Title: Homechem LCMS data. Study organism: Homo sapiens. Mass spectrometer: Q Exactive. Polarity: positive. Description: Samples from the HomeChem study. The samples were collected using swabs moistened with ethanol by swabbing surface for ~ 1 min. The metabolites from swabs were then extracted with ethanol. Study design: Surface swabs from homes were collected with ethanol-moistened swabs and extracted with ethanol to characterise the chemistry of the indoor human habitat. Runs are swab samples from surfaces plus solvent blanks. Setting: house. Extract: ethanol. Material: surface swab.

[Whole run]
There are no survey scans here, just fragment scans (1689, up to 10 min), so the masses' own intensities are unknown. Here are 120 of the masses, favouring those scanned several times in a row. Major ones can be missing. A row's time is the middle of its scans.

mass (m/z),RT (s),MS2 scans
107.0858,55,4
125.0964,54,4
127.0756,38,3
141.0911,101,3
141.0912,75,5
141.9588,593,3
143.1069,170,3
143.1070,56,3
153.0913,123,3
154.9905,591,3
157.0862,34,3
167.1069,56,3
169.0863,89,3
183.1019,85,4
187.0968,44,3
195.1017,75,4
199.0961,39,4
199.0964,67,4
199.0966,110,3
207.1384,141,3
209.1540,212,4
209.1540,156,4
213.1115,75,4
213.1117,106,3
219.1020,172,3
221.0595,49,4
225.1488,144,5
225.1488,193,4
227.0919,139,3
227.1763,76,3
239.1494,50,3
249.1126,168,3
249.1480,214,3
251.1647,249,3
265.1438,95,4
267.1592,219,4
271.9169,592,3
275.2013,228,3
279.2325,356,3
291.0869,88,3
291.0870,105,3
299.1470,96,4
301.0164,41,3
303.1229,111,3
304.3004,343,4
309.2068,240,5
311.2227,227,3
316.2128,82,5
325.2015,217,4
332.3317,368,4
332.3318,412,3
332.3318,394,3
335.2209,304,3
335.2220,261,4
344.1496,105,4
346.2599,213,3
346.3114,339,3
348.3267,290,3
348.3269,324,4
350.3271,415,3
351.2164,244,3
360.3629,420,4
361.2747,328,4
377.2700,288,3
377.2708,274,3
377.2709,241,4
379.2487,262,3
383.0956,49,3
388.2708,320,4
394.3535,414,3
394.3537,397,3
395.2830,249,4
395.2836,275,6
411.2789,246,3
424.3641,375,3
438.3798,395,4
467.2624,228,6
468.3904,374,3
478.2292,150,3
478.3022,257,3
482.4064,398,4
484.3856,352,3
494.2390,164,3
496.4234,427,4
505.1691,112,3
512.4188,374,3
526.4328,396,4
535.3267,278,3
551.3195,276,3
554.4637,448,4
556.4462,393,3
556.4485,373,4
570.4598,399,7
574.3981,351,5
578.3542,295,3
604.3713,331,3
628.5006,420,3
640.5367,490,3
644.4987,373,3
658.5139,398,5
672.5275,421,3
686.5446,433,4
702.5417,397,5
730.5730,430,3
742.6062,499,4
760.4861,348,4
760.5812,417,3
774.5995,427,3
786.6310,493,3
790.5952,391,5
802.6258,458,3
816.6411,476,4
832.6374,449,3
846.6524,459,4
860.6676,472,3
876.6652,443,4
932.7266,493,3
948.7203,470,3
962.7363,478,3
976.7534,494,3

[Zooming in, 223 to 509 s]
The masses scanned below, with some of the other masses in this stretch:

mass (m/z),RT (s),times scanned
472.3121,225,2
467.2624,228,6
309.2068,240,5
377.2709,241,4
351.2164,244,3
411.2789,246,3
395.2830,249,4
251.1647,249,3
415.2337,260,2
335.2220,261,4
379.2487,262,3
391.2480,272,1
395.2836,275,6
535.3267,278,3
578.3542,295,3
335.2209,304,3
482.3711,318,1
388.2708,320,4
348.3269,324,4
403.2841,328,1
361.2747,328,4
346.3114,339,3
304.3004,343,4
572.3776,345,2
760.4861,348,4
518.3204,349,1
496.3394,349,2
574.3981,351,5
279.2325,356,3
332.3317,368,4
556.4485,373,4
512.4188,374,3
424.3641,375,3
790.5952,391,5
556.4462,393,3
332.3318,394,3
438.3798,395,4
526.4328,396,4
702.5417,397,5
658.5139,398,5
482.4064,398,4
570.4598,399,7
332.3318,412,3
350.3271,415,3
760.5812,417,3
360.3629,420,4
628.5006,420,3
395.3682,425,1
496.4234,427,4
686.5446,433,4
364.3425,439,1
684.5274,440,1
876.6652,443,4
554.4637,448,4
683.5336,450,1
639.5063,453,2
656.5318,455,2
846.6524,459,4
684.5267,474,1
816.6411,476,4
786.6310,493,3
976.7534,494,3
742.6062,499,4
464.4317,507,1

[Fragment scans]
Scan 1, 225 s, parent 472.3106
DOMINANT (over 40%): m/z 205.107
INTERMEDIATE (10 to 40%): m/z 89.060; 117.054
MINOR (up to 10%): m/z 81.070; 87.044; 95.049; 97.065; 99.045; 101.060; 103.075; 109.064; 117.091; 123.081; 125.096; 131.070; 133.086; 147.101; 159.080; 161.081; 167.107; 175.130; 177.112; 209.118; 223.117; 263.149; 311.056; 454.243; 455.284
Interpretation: C21H46NO10+; most likely C21H42O10 as [M+NH4]+. No structure assigned.

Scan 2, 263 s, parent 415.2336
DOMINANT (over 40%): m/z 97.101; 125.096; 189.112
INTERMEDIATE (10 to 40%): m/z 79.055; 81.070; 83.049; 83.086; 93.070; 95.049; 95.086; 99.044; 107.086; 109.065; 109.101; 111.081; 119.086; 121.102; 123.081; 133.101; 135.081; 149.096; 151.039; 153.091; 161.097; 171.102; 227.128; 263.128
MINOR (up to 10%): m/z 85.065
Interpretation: Ion formula C21H35O8+; adduct and structure open.

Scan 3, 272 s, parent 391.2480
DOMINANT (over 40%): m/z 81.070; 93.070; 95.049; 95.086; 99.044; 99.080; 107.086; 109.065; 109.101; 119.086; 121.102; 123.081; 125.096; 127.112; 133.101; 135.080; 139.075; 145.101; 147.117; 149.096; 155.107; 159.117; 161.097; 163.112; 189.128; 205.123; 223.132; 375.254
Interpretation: Ion formula C23H35O5+; adduct and structure open.

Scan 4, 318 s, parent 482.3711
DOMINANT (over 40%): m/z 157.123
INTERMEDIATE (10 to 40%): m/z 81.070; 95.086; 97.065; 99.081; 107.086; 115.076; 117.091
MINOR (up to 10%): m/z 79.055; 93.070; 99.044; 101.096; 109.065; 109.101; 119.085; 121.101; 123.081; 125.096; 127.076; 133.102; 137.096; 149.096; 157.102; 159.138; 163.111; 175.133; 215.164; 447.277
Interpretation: C24H52NO8+; most likely C24H48O8 as [M+NH4]+. No structure assigned.

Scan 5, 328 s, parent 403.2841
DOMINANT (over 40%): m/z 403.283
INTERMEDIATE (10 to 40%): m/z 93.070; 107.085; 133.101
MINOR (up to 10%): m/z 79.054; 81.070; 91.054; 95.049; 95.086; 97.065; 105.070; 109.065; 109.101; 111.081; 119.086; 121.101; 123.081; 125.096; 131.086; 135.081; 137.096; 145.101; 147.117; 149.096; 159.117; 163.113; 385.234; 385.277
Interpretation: Formula only (level 4): ion C25H39O4+; adduct uncertain.

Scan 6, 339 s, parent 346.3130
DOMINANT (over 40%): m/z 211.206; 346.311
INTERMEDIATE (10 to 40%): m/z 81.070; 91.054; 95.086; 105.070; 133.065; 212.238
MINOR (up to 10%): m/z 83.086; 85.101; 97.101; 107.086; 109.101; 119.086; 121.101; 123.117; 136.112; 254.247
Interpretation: By mass alone: 119.086 C9H11+, 105.070 C8H9+, 95.086 C7H11+, 91.054 C7H7+, 81.070 C6H9+. No formula scored well. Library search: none.

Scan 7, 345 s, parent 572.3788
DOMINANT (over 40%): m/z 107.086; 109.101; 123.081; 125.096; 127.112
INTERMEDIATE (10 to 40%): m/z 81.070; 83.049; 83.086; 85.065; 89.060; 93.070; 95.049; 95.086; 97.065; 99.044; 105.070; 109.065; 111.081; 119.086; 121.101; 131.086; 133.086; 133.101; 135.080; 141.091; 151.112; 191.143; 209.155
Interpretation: C30H54NO9+; most likely C30H50O9 as [M+NH4]+. No structure assigned. A better scan would help confirm this.

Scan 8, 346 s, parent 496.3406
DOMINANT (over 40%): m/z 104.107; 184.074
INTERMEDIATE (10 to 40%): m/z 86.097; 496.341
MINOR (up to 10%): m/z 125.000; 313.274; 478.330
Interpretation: Fragments are those of a lysophosphatidylcholine. Mass fits LPC 16:0, C24H50NO7P, as [M+H]+. The spectrum gives chain length, not branching or attachment site.

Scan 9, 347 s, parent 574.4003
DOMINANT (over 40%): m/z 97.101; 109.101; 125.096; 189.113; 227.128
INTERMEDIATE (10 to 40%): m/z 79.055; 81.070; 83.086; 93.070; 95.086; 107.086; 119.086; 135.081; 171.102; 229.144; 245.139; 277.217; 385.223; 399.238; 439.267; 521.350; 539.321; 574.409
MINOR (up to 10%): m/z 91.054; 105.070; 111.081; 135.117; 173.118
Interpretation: By mass alone: 125.096 C8H13O+, 109.101 C8H13+, 107.086 C8H11+, 97.101 C7H13+, 95.086 C7H11+. No formula scored well. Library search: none.

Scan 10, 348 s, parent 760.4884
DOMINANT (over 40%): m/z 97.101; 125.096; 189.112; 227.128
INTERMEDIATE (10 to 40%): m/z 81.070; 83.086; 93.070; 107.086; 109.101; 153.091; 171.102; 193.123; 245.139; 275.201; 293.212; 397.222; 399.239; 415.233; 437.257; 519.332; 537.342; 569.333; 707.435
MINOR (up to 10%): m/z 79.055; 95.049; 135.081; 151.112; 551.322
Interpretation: C39H70NO13+; most likely C39H66O13 as [M+NH4]+. No structure assigned.

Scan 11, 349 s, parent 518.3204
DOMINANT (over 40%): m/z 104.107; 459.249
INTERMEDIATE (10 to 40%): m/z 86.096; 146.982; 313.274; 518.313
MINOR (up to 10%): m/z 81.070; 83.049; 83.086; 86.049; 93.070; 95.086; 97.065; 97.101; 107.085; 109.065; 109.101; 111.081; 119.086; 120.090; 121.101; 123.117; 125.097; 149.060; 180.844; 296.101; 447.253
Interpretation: Elutes with scan 8, and together they fit one molecule, C24H50NO7P, as [M+H]+ there and [M+Na]+ here. Level 3: C24H50NO7P | [M+Na]+ | LPC 16:0 or isomer. The spectrum gives chain length, not branching or attachment site.

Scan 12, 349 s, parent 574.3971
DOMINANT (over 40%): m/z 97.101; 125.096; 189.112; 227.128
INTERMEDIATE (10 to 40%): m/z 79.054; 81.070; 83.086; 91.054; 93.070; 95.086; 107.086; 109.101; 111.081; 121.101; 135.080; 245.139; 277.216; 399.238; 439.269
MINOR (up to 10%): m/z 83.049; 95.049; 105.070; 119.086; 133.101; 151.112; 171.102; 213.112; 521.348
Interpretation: By mass alone: 125.096 C8H13O+, 109.101 C8H13+, 97.101 C7H13+, 83.086 C6H11+, 81.070 C6H9+. Formula candidates: C30H56NO9+, score 0.40. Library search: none.

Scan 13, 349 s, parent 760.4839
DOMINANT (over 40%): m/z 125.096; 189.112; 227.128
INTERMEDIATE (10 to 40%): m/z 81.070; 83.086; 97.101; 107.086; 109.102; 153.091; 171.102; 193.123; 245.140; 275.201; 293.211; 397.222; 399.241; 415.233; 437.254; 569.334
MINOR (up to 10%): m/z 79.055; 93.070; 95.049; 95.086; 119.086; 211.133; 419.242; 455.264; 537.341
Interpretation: C39H70NO13+; most likely C39H66O13 as [M+NH4]+. No structure assigned.

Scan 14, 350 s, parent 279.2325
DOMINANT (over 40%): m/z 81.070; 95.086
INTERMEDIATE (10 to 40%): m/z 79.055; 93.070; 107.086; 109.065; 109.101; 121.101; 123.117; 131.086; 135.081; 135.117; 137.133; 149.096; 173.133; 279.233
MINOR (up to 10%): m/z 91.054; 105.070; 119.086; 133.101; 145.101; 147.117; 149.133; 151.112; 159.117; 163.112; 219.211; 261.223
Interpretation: Probably FA 18:3, C18H30O2, as [M+H]+.

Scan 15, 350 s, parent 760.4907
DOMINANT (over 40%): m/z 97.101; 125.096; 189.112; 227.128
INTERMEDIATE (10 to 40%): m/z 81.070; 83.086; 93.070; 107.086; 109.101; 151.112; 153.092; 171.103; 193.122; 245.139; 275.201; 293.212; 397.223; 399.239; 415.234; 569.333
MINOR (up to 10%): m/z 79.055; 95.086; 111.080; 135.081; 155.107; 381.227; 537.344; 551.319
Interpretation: By mass alone: 125.096 C8H13O+, 109.101 C8H13+, 107.086 C8H11+, 97.101 C7H13+, 83.086 C6H11+. No formula scored well. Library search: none.

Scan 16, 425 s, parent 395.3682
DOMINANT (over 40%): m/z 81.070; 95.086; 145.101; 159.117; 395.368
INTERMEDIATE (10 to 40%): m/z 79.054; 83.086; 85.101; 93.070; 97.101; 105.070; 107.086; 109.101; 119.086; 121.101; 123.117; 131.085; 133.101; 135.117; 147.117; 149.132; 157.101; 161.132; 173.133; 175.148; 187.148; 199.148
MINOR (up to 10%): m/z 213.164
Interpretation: Ion formula C29H47+; adduct and structure open.

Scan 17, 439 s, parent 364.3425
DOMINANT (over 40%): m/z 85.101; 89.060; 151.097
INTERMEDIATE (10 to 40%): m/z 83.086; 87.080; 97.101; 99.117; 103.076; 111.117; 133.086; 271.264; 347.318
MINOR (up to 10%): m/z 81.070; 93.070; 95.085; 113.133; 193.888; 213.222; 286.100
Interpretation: C20H46NO4+; most likely C20H42O4 as [M+NH4]+. No structure assigned. Class: Organooxygen compounds.
Possible structures for C20H42O4 [M+NH4]+ (probability): 2-[2-(2-tetradecoxyethoxy)ethoxy]ethanol, CCCCCCCCCCCCCCOCCOCCOCCO, p=0.10 | CCCCCCCCCCCCOCCOCC(C)OCC(C)O (in silico), p=0.06 | none of these, p=0.84

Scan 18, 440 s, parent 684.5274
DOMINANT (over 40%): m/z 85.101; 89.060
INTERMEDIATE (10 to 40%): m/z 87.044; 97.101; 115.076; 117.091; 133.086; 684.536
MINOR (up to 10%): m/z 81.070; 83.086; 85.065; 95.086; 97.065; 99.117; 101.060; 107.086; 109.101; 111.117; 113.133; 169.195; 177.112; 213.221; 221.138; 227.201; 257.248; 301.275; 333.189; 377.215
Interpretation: C35H74NO11+; most likely C35H70O11 as [M+NH4]+. No structure assigned.
Possible structures for C35H70O11 [M+NH4]+ (probability): C=CCOCCOCCOCCOCCOCCOCCOCCOCCOCCOCCOCCCCCCCCCCCC, p=0.44 | CCCCCCCCCCCCOCCOCCOCCOCCOCCOCCOCCOCCOCCOC1CCCCO1, p=0.05 | CCCCCCCCCCCCOCCOCCOCCOCCOCCOCCOCCOCCOCCC(=O)OC(C)(C)C, p=0.04 | none of these, p=0.47

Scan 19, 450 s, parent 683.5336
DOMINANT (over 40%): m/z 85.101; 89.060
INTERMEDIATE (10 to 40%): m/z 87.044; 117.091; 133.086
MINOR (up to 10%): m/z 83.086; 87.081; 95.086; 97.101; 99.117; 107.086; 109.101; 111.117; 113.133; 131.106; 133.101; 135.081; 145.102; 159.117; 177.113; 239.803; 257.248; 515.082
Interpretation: C36H75O11+; most likely C36H74O11 as [M+H]+. No structure assigned. Class: Organooxygen compounds.
Possible structures for C36H74O11 [M+H]+ (probability): CCCCCCCCCCCCOCCOCCOCCOCCOCCOCCOCCOCCOCCOCCOCCCC, p=0.07 | CCCCCCCCCCCCCCCCOCCOCCOCCOCCOCCOCCOCCOCCOCCOCCO, p=0.04 | CCCCCCCCCCCCOCCOCC(C)OCC(C)OCC(C)OCC(C)OCCOCCOCCOCCOCCO (in silico), p=0.04 | CCCCCCCCCCCCOCC(C)OCC(C)OCC(C)OCC(C)OCCOCCOCCOCCOCCOCCO, p=0.03 | none of these, p=0.82

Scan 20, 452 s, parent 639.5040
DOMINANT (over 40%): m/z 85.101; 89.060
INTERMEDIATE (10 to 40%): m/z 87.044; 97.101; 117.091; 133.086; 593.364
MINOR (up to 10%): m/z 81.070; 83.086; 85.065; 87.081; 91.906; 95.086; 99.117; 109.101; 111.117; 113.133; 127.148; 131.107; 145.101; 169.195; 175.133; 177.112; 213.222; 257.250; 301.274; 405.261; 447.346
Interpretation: Tentatively CCCCCCCCCCCCCCCCOCCOCCOCCOCCOCCOCCOCCOCCOCCO or a related isomer (C34H70O10, [M+H]+). Class: Organooxygen compounds.

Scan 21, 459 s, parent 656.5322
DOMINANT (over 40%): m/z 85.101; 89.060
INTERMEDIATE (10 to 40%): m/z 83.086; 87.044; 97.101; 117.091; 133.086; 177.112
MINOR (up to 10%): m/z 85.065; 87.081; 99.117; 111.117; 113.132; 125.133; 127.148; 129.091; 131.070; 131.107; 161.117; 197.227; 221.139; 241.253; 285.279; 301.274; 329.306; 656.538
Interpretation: Elutes with scan 20, and the two masses fit one molecule, C34H70O10, as [M+H]+ there and [M+NH4]+ here. The ion is then C34H74NO10+.

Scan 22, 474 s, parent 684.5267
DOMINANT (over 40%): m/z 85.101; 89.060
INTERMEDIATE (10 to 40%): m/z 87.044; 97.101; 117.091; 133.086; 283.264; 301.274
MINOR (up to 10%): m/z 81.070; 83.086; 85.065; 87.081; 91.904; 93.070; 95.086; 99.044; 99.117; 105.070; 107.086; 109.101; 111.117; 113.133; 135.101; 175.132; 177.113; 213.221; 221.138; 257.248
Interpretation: C35H74NO11+; most likely C35H70O11 as [M+NH4]+. No structure assigned.
Possible structures for C35H70O11 [M+NH4]+ (probability): C=CCOCCOCCOCCOCCOCCOCCOCCOCCOCCOCCOCCCCCCCCCCCC, p=0.44 | CCCCCCCCCCCCOCCOCCOCCOCCOCCOCCOCCOCCOCCOC1CCCCO1, p=0.05 | CCCCCCCCCCCCOCCOCCOCCOCCOCCOCCOCCOCCOCCC(=O)OC(C)(C)C, p=0.04 | none of these, p=0.47

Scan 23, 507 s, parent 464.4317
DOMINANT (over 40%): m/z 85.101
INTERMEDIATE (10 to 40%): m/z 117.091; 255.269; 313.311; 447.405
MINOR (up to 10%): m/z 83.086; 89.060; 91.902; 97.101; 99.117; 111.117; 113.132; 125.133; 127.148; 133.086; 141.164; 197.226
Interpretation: C26H58NO5+; most likely C26H54O5 as [M+NH4]+. No structure assigned. Class: Organooxygen compounds.
Possible structures for C26H54O5 [M+NH4]+ (probability): CCCCCCCCCCCCCCOCC(C)OCC(C)OCC(C)OCC(C)O (in silico), p=0.19 | none of these, p=0.81

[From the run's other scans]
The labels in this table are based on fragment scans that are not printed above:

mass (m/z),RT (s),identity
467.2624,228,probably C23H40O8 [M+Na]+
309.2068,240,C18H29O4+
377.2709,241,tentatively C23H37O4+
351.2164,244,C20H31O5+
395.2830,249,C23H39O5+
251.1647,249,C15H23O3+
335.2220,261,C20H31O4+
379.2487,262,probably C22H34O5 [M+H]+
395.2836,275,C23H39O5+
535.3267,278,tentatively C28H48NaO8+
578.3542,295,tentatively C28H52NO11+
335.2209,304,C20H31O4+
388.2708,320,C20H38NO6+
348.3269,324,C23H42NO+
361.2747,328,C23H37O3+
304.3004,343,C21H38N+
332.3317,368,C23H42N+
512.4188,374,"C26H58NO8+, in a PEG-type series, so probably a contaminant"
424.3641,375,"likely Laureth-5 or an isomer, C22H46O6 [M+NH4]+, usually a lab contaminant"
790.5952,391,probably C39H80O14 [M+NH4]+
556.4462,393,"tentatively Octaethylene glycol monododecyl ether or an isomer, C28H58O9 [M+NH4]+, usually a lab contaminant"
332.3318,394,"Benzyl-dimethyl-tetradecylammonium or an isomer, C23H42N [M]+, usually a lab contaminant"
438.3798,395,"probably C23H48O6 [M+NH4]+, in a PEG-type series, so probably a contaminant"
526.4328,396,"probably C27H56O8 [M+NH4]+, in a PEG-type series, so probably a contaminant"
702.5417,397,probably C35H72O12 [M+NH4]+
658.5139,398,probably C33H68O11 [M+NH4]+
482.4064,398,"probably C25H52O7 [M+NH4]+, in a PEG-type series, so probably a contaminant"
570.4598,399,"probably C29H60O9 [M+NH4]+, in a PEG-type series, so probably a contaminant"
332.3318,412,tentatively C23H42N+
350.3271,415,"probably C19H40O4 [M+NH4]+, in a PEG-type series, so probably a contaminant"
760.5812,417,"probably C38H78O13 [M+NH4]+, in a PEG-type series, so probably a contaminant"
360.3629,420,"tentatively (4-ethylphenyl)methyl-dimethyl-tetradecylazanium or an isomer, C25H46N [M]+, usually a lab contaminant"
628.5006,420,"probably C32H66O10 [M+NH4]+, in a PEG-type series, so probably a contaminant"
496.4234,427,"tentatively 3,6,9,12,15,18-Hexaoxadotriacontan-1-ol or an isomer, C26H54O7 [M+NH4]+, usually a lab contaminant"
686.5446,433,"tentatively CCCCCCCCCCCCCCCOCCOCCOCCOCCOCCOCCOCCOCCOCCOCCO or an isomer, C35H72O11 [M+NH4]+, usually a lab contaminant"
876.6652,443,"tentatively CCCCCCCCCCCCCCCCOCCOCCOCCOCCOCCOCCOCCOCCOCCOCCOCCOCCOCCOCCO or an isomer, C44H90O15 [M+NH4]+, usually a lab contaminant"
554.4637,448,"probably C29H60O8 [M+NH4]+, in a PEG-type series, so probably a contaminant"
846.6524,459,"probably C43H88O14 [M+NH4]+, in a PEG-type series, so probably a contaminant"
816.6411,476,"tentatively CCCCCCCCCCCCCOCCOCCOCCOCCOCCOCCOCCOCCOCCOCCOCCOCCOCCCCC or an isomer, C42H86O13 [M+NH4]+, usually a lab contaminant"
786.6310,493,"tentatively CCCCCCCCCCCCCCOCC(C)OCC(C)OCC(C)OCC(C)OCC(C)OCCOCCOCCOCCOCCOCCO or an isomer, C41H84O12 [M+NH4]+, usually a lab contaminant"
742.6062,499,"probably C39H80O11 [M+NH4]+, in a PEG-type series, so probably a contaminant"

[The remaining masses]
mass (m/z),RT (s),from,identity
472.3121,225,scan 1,probably C21H42O10 [M+NH4]+
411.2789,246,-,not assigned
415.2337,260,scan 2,C21H35O8+
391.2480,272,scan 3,C23H35O5+
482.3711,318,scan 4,probably C24H48O8 [M+NH4]+
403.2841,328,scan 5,C25H39O4+
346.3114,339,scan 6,not assigned
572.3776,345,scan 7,probably C30H50O9 [M+NH4]+
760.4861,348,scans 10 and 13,probably C39H66O13 [M+NH4]+
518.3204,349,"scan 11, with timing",probably [M+Na]+ of the molecule that gives 496.3394 (LPC 16:0)
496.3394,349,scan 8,"LPC 16:0, C24H50NO7P [M+H]+"
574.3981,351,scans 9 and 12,not assigned
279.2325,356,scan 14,"likely FA 18:3, C18H30O2 [M+H]+"
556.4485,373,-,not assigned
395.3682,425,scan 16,C29H47+
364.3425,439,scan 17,probably C20H42O4 [M+NH4]+
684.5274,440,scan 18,probably C35H70O11 [M+NH4]+
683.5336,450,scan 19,probably C36H74O11 [M+H]+
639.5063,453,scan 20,"tentatively CCCCCCCCCCCCCCCCOCCOCCOCCOCCOCCOCCOCCOCCOCCO or an isomer, C34H70O10 [M+H]+, usually a lab contaminant"
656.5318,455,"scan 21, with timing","probably [M+NH4]+ of the molecule that gives 639.5063 (tentatively CCCCCCCCCCCCCCCCOCCOCCOCCOCCOCCOCCOCCOCCOCCO or an isomer), usually a lab contaminant"
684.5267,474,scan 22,probably C35H70O11 [M+NH4]+
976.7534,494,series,"likely a PEG-type polymer or detergent, in a series with steps of C2H4O"
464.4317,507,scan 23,"probably C26H54O5 [M+NH4]+, in a PEG-type series, so probably a contaminant"

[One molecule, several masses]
- At 349 s, 2 masses probably come from one molecule, LPC 16:0 (C24H50NO7P): 496.3394 [M+H]+ and 518.3204 [M+Na]+.
- At 453 s, 2 masses probably come from one molecule, tentatively CCCCCCCCCCCCCCCCOCCOCCOCCOCCOCCOCCOCCOCCOCCO or an isomer (C34H70O10), usually a lab contaminant: 639.5063 [M+H]+ and 656.5318 [M+NH4]+.